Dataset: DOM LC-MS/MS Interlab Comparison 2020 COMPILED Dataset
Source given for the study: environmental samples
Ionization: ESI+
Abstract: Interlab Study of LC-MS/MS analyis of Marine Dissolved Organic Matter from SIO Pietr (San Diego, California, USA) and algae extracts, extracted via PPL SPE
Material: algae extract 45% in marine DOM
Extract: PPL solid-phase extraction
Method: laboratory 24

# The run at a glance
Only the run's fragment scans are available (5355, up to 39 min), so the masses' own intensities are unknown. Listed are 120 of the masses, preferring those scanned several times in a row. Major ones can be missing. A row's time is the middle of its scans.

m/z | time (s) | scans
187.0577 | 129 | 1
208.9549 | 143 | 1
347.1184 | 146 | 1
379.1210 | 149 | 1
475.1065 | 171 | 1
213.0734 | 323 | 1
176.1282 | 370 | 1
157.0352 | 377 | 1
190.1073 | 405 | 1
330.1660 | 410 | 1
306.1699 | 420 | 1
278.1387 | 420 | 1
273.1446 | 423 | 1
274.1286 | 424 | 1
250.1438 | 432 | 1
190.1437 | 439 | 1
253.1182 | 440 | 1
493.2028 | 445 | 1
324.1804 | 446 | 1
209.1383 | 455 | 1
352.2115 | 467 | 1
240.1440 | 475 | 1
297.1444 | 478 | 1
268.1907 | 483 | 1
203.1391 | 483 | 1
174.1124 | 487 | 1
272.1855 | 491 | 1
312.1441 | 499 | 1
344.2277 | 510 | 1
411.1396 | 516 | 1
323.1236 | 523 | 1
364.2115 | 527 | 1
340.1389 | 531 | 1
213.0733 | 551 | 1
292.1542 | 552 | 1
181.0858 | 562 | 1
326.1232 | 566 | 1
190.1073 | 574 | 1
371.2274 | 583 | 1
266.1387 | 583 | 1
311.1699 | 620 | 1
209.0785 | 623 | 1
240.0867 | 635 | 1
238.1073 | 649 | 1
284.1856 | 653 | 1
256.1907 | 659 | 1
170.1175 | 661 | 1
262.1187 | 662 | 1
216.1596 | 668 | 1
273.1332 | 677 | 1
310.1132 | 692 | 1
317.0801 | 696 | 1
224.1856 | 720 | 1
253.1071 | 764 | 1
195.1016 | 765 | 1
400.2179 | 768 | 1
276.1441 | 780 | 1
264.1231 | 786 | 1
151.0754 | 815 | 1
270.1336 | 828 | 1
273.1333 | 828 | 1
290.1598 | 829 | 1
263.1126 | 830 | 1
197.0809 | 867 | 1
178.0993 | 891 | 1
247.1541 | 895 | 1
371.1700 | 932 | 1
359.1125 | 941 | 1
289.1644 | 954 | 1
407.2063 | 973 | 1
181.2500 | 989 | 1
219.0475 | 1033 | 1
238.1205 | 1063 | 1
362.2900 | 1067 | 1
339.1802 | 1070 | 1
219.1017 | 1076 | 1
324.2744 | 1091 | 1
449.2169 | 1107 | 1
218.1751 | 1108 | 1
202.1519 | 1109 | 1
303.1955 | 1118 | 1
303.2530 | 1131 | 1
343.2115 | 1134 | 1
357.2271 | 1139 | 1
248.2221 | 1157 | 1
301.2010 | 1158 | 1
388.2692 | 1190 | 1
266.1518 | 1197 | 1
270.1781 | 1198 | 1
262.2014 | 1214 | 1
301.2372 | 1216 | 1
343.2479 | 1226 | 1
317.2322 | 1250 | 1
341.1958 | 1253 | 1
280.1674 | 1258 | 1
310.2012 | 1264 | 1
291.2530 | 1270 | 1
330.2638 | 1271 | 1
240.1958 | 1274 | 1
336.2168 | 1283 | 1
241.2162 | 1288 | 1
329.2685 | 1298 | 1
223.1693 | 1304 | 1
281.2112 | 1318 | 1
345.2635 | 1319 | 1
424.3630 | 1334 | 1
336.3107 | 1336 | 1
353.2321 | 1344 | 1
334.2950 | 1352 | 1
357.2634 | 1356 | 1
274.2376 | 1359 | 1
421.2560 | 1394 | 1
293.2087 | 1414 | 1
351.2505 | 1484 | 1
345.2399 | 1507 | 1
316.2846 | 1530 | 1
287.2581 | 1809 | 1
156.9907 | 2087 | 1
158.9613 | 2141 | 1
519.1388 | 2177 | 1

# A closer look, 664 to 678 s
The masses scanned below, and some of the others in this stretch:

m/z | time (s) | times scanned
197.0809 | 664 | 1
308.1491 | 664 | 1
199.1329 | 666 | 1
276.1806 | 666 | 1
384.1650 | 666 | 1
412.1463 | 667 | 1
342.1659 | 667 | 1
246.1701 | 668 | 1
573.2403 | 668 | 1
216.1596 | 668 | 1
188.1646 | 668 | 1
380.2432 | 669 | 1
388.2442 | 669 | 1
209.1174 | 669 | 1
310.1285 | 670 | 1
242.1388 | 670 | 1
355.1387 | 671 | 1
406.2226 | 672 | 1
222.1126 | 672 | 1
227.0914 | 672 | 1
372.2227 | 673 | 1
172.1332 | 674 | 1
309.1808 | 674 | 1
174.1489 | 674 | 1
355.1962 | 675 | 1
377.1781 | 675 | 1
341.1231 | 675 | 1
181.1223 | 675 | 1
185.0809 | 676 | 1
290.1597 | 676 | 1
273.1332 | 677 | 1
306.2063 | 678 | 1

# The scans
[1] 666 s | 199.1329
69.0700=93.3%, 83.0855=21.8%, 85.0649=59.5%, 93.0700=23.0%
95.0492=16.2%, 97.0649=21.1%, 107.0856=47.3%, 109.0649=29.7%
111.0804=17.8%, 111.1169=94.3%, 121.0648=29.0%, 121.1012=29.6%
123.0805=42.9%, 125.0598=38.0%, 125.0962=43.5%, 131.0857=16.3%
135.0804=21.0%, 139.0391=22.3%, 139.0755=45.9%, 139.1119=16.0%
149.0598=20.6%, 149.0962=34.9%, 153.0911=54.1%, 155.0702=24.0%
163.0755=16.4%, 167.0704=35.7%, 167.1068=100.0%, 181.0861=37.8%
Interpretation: The ion is C11H19O3+.
Fragment ions:
- m/z 69.0700 C5H9+
- m/z 83.0855 C6H11+
- m/z 85.0649 C5H9O+
- m/z 93.0700 C7H9+
- m/z 95.0492 C6H7O+
- m/z 97.0649 C6H9O+
- m/z 107.0856 C8H11+ loss of C3H8O3
- m/z 109.0649 C7H9O+ loss of C4H10O2
- m/z 111.0804 C7H11O+ loss of C4H8O2
- m/z 111.1169 C8H15+ loss of C3H4O3
- m/z 121.0648 C8H9O+
- m/z 121.1012 C9H13+ loss of C2H6O3
- m/z 123.0805 C8H11O+ loss of C3H8O2
- m/z 125.0598 C7H9O2+ loss of C4H10O
- m/z 125.0962 C8H13O+ loss of C3H6O2
- m/z 131.0857 C10H11+
- m/z 135.0804 C9H11O+
- m/z 139.0755 C8H11O2+ loss of C3H8O
- m/z 139.1119 C9H15O+ loss of C2H4O2
- m/z 149.0962 C10H13O+
- m/z 153.0911 C9H13O2+ loss of C2H6O
- m/z 155.0702 C8H11O3+ loss of C3H8
- m/z 167.1068 C10H15O2+ loss of CH4O

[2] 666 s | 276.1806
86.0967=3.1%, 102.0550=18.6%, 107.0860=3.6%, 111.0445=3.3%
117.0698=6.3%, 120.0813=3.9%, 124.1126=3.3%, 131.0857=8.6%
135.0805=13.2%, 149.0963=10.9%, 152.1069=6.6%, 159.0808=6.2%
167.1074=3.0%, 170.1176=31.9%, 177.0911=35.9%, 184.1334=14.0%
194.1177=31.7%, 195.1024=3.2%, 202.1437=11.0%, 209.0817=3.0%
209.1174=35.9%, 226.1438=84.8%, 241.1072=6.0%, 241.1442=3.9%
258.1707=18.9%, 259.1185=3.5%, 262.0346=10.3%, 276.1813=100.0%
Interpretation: C13H26NO5+; most likely C13H25NO5 as [M+H]+. No structure assigned.
Fragment ions:
- m/z 102.0550 C4H8NO2+
- m/z 107.0860 C8H11+
- m/z 117.0698 C9H9+
- m/z 120.0813 C8H10N+
- m/z 131.0857 C10H11+
- m/z 135.0805 C9H11O+
- m/z 149.0963 C10H13O+
- m/z 159.0808 C11H11O+
- m/z 170.1176 C9H16NO2+
- m/z 177.0911 C11H13O2+
- m/z 184.1334 C10H18NO2+ loss of C3H8O3
- m/z 194.1177 C11H16NO2+
- m/z 202.1437 C10H20NO3+ loss of C3H6O2
- m/z 209.1174 C12H17O3+
- m/z 226.1438 C12H20NO3+
- m/z 241.1442 C13H21O4+ loss of H2O + NH3
- m/z 258.1707 C13H24NO4+ loss of H2O
- m/z 276.1813 C13H26NO5+ (precursor)

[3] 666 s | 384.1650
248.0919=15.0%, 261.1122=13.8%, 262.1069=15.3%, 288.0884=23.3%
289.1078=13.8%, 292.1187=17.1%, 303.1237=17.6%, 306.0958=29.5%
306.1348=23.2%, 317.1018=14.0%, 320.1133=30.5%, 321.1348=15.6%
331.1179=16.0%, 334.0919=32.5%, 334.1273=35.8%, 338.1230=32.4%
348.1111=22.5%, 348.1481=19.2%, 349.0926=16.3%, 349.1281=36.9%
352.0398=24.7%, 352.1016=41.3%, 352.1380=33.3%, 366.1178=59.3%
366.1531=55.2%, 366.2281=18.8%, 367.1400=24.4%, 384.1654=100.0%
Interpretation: The ion is C18H26NO8+.

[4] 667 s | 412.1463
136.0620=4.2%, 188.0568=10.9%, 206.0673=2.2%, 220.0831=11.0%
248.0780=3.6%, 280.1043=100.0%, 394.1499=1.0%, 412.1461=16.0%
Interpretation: C16H22N5O8+; most likely C16H21N5O8 as [M+H]+. No structure assigned.
Fragment ions:
- m/z 136.0620 C5H6N5+
- m/z 188.0568 C8H6N5O+
- m/z 220.0831 C9H10N5O2+
- m/z 280.1043 C11H14N5O4+
- m/z 412.1461 C16H22N5O8+ (precursor)
Ranked candidates for C16H21N5O8 [M+H]+:
- COC(=O)CC(Nc1ncnc2c1ncn2C1OC(CO)C(O)C1O)C(=O)OC (in silico) 17%
- none of these 83%

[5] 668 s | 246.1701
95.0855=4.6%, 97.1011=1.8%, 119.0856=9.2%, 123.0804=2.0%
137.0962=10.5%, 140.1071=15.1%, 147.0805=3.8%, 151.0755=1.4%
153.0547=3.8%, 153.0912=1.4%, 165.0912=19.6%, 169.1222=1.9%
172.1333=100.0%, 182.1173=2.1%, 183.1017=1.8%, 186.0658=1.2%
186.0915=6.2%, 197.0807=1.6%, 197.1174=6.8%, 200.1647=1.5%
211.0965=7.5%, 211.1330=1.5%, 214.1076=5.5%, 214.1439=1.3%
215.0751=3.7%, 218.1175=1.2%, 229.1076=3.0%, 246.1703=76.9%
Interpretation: The ion is C12H24NO4+.
Fragment ions:
- m/z 95.0855 C7H11+
- m/z 119.0856 C9H11+
- m/z 137.0962 C9H13O+
- m/z 140.1071 C8H14NO+
- m/z 165.0912 C10H13O2+
- m/z 172.1333 C9H18NO2+ loss of C3H6O2
- m/z 197.1174 C11H17O3+
- m/z 246.1703 C12H24NO4+ (precursor)

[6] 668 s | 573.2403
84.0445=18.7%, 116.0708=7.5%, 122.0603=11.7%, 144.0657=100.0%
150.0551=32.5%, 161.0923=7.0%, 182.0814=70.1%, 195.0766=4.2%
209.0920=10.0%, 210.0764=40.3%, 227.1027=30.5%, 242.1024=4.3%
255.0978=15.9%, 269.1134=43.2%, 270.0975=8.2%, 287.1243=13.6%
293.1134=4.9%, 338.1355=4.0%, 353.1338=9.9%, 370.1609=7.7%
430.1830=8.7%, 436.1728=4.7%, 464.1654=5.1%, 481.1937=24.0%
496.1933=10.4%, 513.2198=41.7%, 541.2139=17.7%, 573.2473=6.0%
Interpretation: The ion is C24H37N4O12+.
Fragment ions:
- m/z 84.0445 C4H6NO+
- m/z 116.0708 C5H10NO2+
- m/z 122.0603 C7H8NO+
- m/z 144.0657 C6H10NO3+
- m/z 150.0551 C8H8NO2+
- m/z 161.0923 C6H13N2O3+
- m/z 182.0814 C9H12NO3+
- m/z 195.0766 C9H11N2O3+
- m/z 209.0920 C10H13N2O3+
- m/z 210.0764 C10H12NO4+
- m/z 227.1027 C10H15N2O4+
- m/z 242.1024 C11H16NO5+
- m/z 255.0978 C11H15N2O5+
- m/z 269.1134 C12H17N2O5+
- m/z 270.0975 C12H16NO6+
- m/z 287.1243 C12H19N2O6+
- m/z 293.1134 C14H17N2O5+
- m/z 353.1338 C16H21N2O7+
- m/z 370.1609 C16H24N3O7+
- m/z 430.1830 C18H28N3O9+
- m/z 464.1654 C21H26N3O9+
- m/z 481.1937 C21H29N4O9+ loss of C3H8O3
- m/z 496.1933 C22H30N3O10+ loss of C2H7NO2
- m/z 513.2198 C22H33N4O10+ loss of C2H4O2
- m/z 541.2139 C23H33N4O11+ loss of CH4O
- m/z 573.2473 C24H37N4O12+ (precursor)

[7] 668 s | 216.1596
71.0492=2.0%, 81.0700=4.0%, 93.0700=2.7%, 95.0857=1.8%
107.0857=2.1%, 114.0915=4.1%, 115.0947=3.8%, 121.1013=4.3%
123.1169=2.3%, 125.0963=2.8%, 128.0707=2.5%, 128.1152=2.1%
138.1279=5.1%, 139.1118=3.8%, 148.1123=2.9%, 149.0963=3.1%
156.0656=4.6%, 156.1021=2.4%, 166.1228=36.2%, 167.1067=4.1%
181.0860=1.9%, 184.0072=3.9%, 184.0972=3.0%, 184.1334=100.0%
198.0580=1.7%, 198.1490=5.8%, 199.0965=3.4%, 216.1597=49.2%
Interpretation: C11H22NO3+; most likely C11H21NO3 as [M+H]+. No structure assigned.
Fragment ions:
- m/z 81.0700 C6H9+
- m/z 114.0915 C6H12NO+
- m/z 121.1013 C9H13+
- m/z 138.1279 C9H16N+ loss of C2H6O3
- m/z 166.1228 C10H16NO+
- m/z 167.1067 C10H15O2+
- m/z 184.1334 C10H18NO2+ loss of CH4O
- m/z 198.1490 C11H20NO2+ loss of H2O
- m/z 216.1597 C11H22NO3+ (precursor)

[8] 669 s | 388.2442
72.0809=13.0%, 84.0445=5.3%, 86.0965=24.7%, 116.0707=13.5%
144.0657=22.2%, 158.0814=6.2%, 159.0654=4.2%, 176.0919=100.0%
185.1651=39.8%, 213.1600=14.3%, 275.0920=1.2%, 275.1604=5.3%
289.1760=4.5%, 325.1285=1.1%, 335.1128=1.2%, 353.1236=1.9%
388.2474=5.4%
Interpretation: C18H34N3O6+; most likely C18H33N3O6 as [M+H]+. No structure assigned.
Fragment ions:
- m/z 72.0809 C4H10N+
- m/z 84.0445 C4H6NO+
- m/z 86.0965 C5H12N+
- m/z 116.0707 C5H10NO2+
- m/z 144.0657 C6H10NO3+
- m/z 158.0814 C7H12NO3+
- m/z 159.0654 C7H11O4+
- m/z 176.0919 C7H14NO4+
- m/z 185.1651 C10H21N2O+
- m/z 213.1600 C11H21N2O2+
- m/z 275.1604 C12H23N2O5+
- m/z 289.1760 C13H25N2O5+ loss of C5H9NO
- m/z 388.2474 C18H34N3O6+ (precursor)

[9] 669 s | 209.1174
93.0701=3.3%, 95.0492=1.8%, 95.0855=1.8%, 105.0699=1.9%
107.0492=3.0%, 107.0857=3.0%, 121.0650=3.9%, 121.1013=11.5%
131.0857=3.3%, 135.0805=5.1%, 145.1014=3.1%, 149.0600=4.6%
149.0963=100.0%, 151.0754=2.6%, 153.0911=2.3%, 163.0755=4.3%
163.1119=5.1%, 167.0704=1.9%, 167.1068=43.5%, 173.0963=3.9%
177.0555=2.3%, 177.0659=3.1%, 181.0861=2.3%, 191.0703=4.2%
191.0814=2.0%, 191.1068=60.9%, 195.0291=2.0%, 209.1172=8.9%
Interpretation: The ion is C12H17O3+.
Fragment ions:
- m/z 121.1013 C9H13+ loss of C3H4O3
- m/z 135.0805 C9H11O+ loss of C3H6O2
- m/z 149.0600 C9H9O2+ loss of C3H8O
- m/z 149.0963 C10H13O+ loss of C2H4O2
- m/z 163.0755 C10H11O2+ loss of C2H6O
- m/z 163.1119 C11H15O+ loss of CH2O2
- m/z 167.1068 C10H15O2+ loss of C2H2O
- m/z 191.1068 C12H15O2+ loss of H2O
- m/z 209.1172 C12H17O3+ (precursor)

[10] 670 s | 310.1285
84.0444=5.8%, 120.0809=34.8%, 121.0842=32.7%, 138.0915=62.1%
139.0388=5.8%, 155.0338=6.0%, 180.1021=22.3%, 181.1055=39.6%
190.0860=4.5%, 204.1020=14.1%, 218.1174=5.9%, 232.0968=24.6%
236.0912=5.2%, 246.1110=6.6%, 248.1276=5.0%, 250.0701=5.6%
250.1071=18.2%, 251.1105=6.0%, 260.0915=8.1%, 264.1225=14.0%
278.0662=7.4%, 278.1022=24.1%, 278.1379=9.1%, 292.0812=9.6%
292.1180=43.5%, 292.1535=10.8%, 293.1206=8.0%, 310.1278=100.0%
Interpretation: The ion is C15H20NO6+.
Fragment ions:
- m/z 84.0444 C4H6NO+
- m/z 120.0809 C8H10N+
- m/z 138.0915 C8H12NO+
- m/z 139.0388 C7H7O3+
- m/z 155.0338 C7H7O4+
- m/z 180.1021 C10H14NO2+
- m/z 190.0860 C11H12NO2+
- m/z 204.1020 C12H14NO2+
- m/z 218.1174 C13H16NO2+ loss of C2H4O4
- m/z 232.0968 C13H14NO3+ loss of C2H6O3
- m/z 236.0912 C12H14NO4+ loss of C3H6O2
- m/z 248.1276 C14H18NO3+ loss of CH2O3
- m/z 250.1071 C13H16NO4+ loss of C2H4O2
- m/z 260.0915 C14H14NO4+
- m/z 264.1225 C14H18NO4+ loss of CH2O2
- m/z 278.1022 C14H16NO5+ loss of CH4O
- m/z 292.1180 C15H18NO5+ loss of H2O
- m/z 310.1278 C15H20NO6+ (precursor)

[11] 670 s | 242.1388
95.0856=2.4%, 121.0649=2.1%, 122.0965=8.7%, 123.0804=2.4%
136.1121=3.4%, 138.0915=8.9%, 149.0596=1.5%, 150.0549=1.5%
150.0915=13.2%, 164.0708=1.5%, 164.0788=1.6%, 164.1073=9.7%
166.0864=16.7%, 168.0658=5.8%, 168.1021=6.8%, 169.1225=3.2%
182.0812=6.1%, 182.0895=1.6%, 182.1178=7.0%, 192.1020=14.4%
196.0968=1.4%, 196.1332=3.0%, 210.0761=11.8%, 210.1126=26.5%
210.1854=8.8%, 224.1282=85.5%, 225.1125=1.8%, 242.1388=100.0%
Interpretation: C12H20NO4+; most likely C12H19NO4 as [M+H]+. No structure assigned.
Fragment ions:
- m/z 122.0965 C8H12N+
- m/z 138.0915 C8H12NO+
- m/z 150.0915 C9H12NO+ loss of C3H8O3
- m/z 164.1073 C10H14NO+ loss of C2H6O3
- m/z 166.0864 C9H12NO2+ loss of C3H8O2
- m/z 168.0658 C8H10NO3+ loss of C4H10O
- m/z 168.1021 C9H14NO2+ loss of C3H6O2
- m/z 182.0812 C9H12NO3+ loss of C3H8O
- m/z 182.1178 C10H16NO2+ loss of C2H4O2
- m/z 192.1020 C11H14NO2+
- m/z 210.1126 C11H16NO3+ loss of CH4O
- m/z 224.1282 C12H18NO3+ loss of H2O
- m/z 242.1388 C12H20NO4+ (precursor)

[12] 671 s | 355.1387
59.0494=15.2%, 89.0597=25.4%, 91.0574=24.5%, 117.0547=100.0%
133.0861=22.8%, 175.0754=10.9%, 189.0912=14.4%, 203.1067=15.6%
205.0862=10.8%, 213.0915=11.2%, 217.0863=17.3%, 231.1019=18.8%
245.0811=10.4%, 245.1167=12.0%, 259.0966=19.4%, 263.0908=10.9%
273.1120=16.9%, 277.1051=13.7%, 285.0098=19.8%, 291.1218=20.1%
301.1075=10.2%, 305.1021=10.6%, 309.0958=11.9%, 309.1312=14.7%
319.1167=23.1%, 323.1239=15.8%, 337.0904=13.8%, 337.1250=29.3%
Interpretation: C17H23O8+; most likely C17H22O8 as [M+H]+. No structure assigned.
Fragment ions:
- m/z 59.0494 C3H7O+
- m/z 89.0597 C4H9O2+
- m/z 117.0547 C5H9O3+
- m/z 133.0861 C6H13O3+
- m/z 175.0754 C11H11O2+
- m/z 189.0912 C12H13O2+
- m/z 203.1067 C13H15O2+
- m/z 205.0862 C12H13O3+
- m/z 213.0915 C14H13O2+
- m/z 217.0863 C13H13O3+
- m/z 231.1019 C14H15O3+
- m/z 245.0811 C14H13O4+
- m/z 245.1167 C15H17O3+
- m/z 259.0966 C15H15O4+
- m/z 263.0908 C14H15O5+ loss of C3H8O3
- m/z 273.1120 C16H17O4+
- m/z 301.1075 C17H17O5+ loss of 3 H2O
- m/z 305.1021 C16H17O6+

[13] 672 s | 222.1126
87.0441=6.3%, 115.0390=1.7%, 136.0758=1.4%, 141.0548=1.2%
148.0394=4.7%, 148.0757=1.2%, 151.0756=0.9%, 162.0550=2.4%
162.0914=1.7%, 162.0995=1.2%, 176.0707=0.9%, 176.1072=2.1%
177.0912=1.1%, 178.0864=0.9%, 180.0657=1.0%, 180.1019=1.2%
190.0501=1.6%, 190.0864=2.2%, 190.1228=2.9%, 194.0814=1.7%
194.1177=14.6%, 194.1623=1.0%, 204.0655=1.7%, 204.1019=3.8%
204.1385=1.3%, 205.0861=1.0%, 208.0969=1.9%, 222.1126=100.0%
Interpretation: C12H16NO3+; most likely C12H15NO3 as [M+H]+. No structure assigned.
Fragment ions:
- m/z 87.0441 C4H7O2+
- m/z 115.0390 C5H7O3+
- m/z 136.0758 C8H10NO+ loss of C4H6O2
- m/z 141.0548 C7H9O3+ loss of C5H7N
- m/z 148.0394 C8H6NO2+ loss of C4H10O
- m/z 148.0757 C9H10NO+ loss of C3H6O2
- m/z 151.0756 C9H11O2+ loss of C3H5NO
- m/z 162.0550 C9H8NO2+ loss of C3H8O
- m/z 162.0914 C10H12NO+ loss of C2H4O2
- m/z 176.0707 C10H10NO2+ loss of C2H6O
- m/z 176.1072 C11H14NO+ loss of CH2O2
- m/z 177.0912 C11H13O2+ loss of CH3NO
- m/z 178.0864 C10H12NO2+ loss of C2H4O
- m/z 180.0657 C9H10NO3+ loss of C3H6
- m/z 180.1019 C10H14NO2+ loss of C2H2O
- m/z 190.0864 C11H12NO2+ loss of CH4O
- m/z 194.0814 C10H12NO3+ loss of C2H4
- m/z 194.1177 C11H16NO2+ loss of CO
- m/z 204.1019 C12H14NO2+ loss of H2O
- m/z 205.0861 C12H13O3+ loss of NH3
- m/z 208.0969 C11H14NO3+ loss of CH2
- m/z 222.1126 C12H16NO3+ (precursor)

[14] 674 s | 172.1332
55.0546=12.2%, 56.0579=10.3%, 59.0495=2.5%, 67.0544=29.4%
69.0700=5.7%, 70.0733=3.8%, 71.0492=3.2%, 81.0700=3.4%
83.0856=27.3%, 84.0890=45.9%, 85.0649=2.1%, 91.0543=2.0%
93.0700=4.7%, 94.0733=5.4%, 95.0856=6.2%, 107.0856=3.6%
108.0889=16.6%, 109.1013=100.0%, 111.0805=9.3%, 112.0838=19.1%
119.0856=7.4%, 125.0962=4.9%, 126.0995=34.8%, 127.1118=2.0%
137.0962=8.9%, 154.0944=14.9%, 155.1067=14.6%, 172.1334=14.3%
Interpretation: C9H18NO2+; most likely C9H14O2 as [M+NH4]+. No structure assigned.
Fragment ions:
- m/z 55.0546 C4H7+
- m/z 67.0544 C5H7+
- m/z 69.0700 C5H9+
- m/z 83.0856 C6H11+ loss of C3H7NO2
- m/z 93.0700 C7H9+
- m/z 95.0856 C7H11+ loss of C2H7NO2
- m/z 109.1013 C8H13+ loss of CH5NO2
- m/z 111.0805 C7H11O+ loss of C2H7NO
- m/z 119.0856 C9H11+ loss of 2 H2O + NH3
- m/z 125.0962 C8H13O+ loss of CH5NO
- m/z 137.0962 C9H13O+ loss of H2O + NH3
- m/z 155.1067 C9H15O2+ loss of NH3
- m/z 172.1334 C9H18NO2+ (precursor)

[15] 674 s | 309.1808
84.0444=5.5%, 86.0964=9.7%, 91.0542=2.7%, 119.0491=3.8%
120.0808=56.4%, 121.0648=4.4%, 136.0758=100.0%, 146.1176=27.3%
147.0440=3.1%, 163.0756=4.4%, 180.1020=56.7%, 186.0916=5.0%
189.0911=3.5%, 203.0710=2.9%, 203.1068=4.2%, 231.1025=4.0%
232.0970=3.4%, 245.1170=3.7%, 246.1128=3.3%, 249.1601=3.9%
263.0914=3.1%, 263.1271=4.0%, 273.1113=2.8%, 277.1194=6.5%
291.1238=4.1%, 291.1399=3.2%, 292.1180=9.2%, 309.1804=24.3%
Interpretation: C16H25N2O4+; most likely C16H24N2O4 as [M+H]+. No structure assigned.
Fragment ions:
- m/z 84.0444 C4H6NO+
- m/z 86.0964 C5H12N+
- m/z 120.0808 C8H10N+
- m/z 121.0648 C8H9O+
- m/z 136.0758 C8H10NO+
- m/z 146.1176 C7H16NO2+
- m/z 163.0756 C10H11O2+
- m/z 180.1020 C10H14NO2+
- m/z 203.1068 C13H15O2+
- m/z 263.1271 C15H19O4+ loss of CH6N2
- m/z 309.1804 C16H25N2O4+ (precursor)

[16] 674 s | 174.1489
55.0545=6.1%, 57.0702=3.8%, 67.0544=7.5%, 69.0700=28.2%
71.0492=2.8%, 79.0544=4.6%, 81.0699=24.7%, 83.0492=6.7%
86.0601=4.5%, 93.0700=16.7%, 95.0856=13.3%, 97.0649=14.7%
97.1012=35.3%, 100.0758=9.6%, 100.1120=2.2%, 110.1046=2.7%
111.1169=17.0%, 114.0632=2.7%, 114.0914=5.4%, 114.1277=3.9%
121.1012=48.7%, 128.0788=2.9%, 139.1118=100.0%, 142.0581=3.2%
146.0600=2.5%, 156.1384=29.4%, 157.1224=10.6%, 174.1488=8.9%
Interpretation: The ion is C9H20NO2+.
Fragment ions:
- m/z 55.0545 C4H7+
- m/z 67.0544 C5H7+
- m/z 69.0700 C5H9+
- m/z 79.0544 C6H7+
- m/z 81.0699 C6H9+
- m/z 83.0492 C5H7O+
- m/z 86.0601 C4H8NO+ loss of C5H12O
- m/z 93.0700 C7H9+
- m/z 95.0856 C7H11+
- m/z 97.0649 C6H9O+
- m/z 97.1012 C7H13+ loss of C2H7NO2
- m/z 100.0758 C5H10NO+ loss of C4H10O
- m/z 111.1169 C8H15+ loss of CH5NO2
- m/z 114.0914 C6H12NO+ loss of C3H8O
- m/z 121.1012 C9H13+ loss of 2 H2O + NH3
- m/z 139.1118 C9H15O+ loss of H2O + NH3
- m/z 156.1384 C9H18NO+ loss of H2O
- m/z 157.1224 C9H17O2+ loss of NH3
- m/z 174.1488 C9H20NO2+ (precursor)

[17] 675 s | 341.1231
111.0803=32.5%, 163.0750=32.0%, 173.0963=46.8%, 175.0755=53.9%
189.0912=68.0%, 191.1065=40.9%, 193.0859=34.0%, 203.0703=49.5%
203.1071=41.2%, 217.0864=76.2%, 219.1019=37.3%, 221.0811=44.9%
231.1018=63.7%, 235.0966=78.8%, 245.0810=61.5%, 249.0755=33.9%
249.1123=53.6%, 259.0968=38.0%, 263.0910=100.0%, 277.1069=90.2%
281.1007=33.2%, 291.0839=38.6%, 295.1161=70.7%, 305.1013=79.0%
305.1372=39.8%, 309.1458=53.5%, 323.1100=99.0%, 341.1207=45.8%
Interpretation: C16H21O8+; most likely C16H20O8 as [M+H]+. No structure assigned.
Fragment ions:
- m/z 111.0803 C7H11O+
- m/z 163.0750 C10H11O2+
- m/z 173.0963 C12H13O+
- m/z 175.0755 C11H11O2+
- m/z 189.0912 C12H13O2+
- m/z 191.1065 C12H15O2+
- m/z 193.0859 C11H13O3+
- m/z 203.0703 C12H11O3+
- m/z 203.1071 C13H15O2+
- m/z 217.0864 C13H13O3+
- m/z 219.1019 C13H15O3+
- m/z 221.0811 C12H13O4+
- m/z 231.1018 C14H15O3+
- m/z 235.0966 C13H15O4+
- m/z 245.0810 C14H13O4+
- m/z 249.0755 C13H13O5+ loss of C3H8O3
- m/z 249.1123 C14H17O4+ loss of C2H4O4
- m/z 259.0968 C15H15O4+
- m/z 263.0910 C14H15O5+ loss of C2H6O3
- m/z 277.1069 C15H17O5+ loss of CH2O2 + H2O
- m/z 305.1013 C16H17O6+ loss of 2 H2O
- m/z 341.1207 C16H21O8+ (precursor)

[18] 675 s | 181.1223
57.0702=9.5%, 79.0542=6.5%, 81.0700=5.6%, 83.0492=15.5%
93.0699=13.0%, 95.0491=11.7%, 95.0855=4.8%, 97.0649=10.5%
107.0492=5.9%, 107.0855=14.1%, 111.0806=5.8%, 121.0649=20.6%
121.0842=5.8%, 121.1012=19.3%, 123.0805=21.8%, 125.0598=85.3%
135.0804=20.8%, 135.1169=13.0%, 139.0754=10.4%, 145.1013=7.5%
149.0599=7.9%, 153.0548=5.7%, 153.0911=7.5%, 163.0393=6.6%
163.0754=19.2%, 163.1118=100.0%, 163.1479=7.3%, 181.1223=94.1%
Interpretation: C11H17O2+; most likely C11H16O2 as [M+H]+. No structure assigned.
Fragment ions:
- m/z 57.0702 C4H9+
- m/z 79.0542 C6H7+
- m/z 81.0700 C6H9+
- m/z 83.0492 C5H7O+ loss of C6H10O
- m/z 93.0699 C7H9+ loss of C4H8O2
- m/z 95.0491 C6H7O+ loss of C5H10O
- m/z 95.0855 C7H11+ loss of C4H6O2
- m/z 97.0649 C6H9O+ loss of C5H8O
- m/z 107.0492 C7H7O+ loss of C4H10O
- m/z 107.0855 C8H11+ loss of C3H6O2
- m/z 111.0806 C7H11O+ loss of C4H6O
- m/z 121.0649 C8H9O+ loss of C3H8O
- m/z 121.1012 C9H13+ loss of C2H4O2
- m/z 123.0805 C8H11O+ loss of C3H6O
- m/z 125.0598 C7H9O2+ loss of C4H8
- m/z 135.0804 C9H11O+ loss of C2H6O
- m/z 135.1169 C10H15+ loss of CH2O2
- m/z 139.0754 C8H11O2+ loss of C3H6
- m/z 145.1013 C11H13+ loss of 2 H2O
- m/z 153.0911 C9H13O2+ loss of C2H4
- m/z 163.1118 C11H15O+ loss of H2O
- m/z 181.1223 C11H17O2+ (precursor)

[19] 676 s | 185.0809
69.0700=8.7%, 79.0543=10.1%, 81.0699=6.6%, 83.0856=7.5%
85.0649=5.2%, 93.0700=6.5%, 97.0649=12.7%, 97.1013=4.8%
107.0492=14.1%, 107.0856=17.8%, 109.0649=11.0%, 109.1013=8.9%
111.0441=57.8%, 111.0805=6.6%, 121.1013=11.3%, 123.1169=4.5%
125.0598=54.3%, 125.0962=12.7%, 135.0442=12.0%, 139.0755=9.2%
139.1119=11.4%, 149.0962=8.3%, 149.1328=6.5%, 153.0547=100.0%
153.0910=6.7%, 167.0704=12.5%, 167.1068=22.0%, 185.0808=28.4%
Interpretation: C9H13O4+; most likely C9H12O4 as [M+H]+. No structure assigned.
Fragment ions:
- m/z 69.0700 C5H9+
- m/z 79.0543 C6H7+
- m/z 81.0699 C6H9+
- m/z 83.0856 C6H11+
- m/z 85.0649 C5H9O+
- m/z 93.0700 C7H9+ loss of C2H4O4
- m/z 97.0649 C6H9O+ loss of C3H4O3
- m/z 97.1013 C7H13+ loss of C2O4
- m/z 107.0492 C7H7O+ loss of C2H6O3
- m/z 107.0856 C8H11+ loss of CH2O4
- m/z 109.0649 C7H9O+ loss of C2H4O3
- m/z 111.0441 C6H7O2+ loss of C3H6O2
- m/z 111.0805 C7H11O+ loss of C2H2O3
- m/z 125.0598 C7H9O2+ loss of C2H4O2
- m/z 135.0442 C8H7O2+
- m/z 139.0755 C8H11O2+ loss of CH2O2
- m/z 153.0547 C8H9O3+ loss of CH4O
- m/z 167.0704 C9H11O3+ loss of H2O
- m/z 185.0808 C9H13O4+ (precursor)

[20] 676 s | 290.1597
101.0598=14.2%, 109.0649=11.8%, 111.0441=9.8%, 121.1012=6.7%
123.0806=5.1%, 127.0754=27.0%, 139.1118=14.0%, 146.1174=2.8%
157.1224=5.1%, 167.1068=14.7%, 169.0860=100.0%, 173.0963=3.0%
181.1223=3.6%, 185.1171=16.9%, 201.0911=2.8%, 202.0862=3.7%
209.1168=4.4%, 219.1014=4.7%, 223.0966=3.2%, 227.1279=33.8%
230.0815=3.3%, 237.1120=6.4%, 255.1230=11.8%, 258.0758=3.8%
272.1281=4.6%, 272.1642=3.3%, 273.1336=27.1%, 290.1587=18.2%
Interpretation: The ion is C13H24NO6+.
Fragment ions:
- m/z 101.0598 C5H9O2+
- m/z 109.0649 C7H9O+
- m/z 111.0441 C6H7O2+
- m/z 121.1012 C9H13+
- m/z 123.0806 C8H11O+
- m/z 127.0754 C7H11O2+
- m/z 139.1118 C9H15O+
- m/z 157.1224 C9H17O2+
- m/z 167.1068 C10H15O2+
- m/z 169.0860 C9H13O3+
- m/z 185.1171 C10H17O3+
- m/z 209.1168 C12H17O3+
- m/z 219.1014 C13H15O3+
- m/z 227.1279 C12H19O4+ loss of CH5NO2
- m/z 237.1120 C13H17O4+ loss of 2 H2O + NH3
- m/z 255.1230 C13H19O5+ loss of H2O + NH3
- m/z 273.1336 C13H21O6+ loss of NH3
- m/z 290.1587 C13H24NO6+ (precursor)

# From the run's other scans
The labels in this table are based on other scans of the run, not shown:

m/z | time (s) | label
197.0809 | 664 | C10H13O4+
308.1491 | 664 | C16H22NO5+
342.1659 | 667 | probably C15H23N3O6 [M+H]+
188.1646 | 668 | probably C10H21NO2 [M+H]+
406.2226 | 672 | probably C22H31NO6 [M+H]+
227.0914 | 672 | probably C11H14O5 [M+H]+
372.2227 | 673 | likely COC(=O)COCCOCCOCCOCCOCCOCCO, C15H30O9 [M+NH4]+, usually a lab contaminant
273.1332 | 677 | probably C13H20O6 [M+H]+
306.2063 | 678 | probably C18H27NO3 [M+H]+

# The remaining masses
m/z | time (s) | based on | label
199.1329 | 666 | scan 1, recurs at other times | C11H19O3+ (perhaps background, or a peak's tail)
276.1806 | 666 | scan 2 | probably C13H25NO5 [M+H]+
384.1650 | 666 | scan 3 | probably C18H26NO8+
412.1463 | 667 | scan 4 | probably C16H21N5O8 [M+H]+
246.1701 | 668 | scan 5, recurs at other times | C12H24NO4+ (perhaps background, or a peak's tail)
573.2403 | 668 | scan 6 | C24H37N4O12+
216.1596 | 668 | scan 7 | probably C11H21NO3 [M+H]+
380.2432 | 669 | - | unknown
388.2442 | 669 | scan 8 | probably C18H33N3O6 [M+H]+
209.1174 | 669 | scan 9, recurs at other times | C12H17O3+ (perhaps background, or a peak's tail)
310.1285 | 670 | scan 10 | C15H20NO6+
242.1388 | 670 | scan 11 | probably C12H19NO4 [M+H]+
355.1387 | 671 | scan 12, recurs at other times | probably C17H22O8 [M+H]+ (perhaps background, or a peak's tail)
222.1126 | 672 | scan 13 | probably C12H15NO3 [M+H]+
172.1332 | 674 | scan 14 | probably C9H14O2 [M+NH4]+
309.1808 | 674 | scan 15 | probably C16H24N2O4 [M+H]+
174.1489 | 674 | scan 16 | C9H20NO2+
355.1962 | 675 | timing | probably [M+H]+ of the molecule that gives 372.2227 (likely COC(=O)COCCOCCOCCOCCOCCOCCO), usually a lab contaminant
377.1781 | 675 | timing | probably [M+Na]+ of the molecule that gives 372.2227 (likely COC(=O)COCCOCCOCCOCCOCCOCCO), usually a lab contaminant
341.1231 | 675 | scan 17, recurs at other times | probably C16H20O8 [M+H]+ (perhaps background, or a peak's tail)
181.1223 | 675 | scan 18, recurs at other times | probably C11H16O2 [M+H]+ (perhaps background, or a peak's tail)
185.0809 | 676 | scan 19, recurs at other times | probably C9H12O4 [M+H]+ (perhaps background, or a peak's tail)
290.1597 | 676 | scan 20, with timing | probably [M+NH4]+ of the molecule that gives 273.1332 (C13H20O6)

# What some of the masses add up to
- At 673 s, 3 masses probably come from one molecule, likely COC(=O)COCCOCCOCCOCCOCCOCCO (C15H30O9), usually a lab contaminant: 372.2227 [M+NH4]+, 355.1962 [M+H]+ and 377.1781 [M+Na]+.
- At 677 s, 2 masses probably come from one molecule, C13H20O6: 273.1332 [M+H]+ and 290.1597 [M+NH4]+.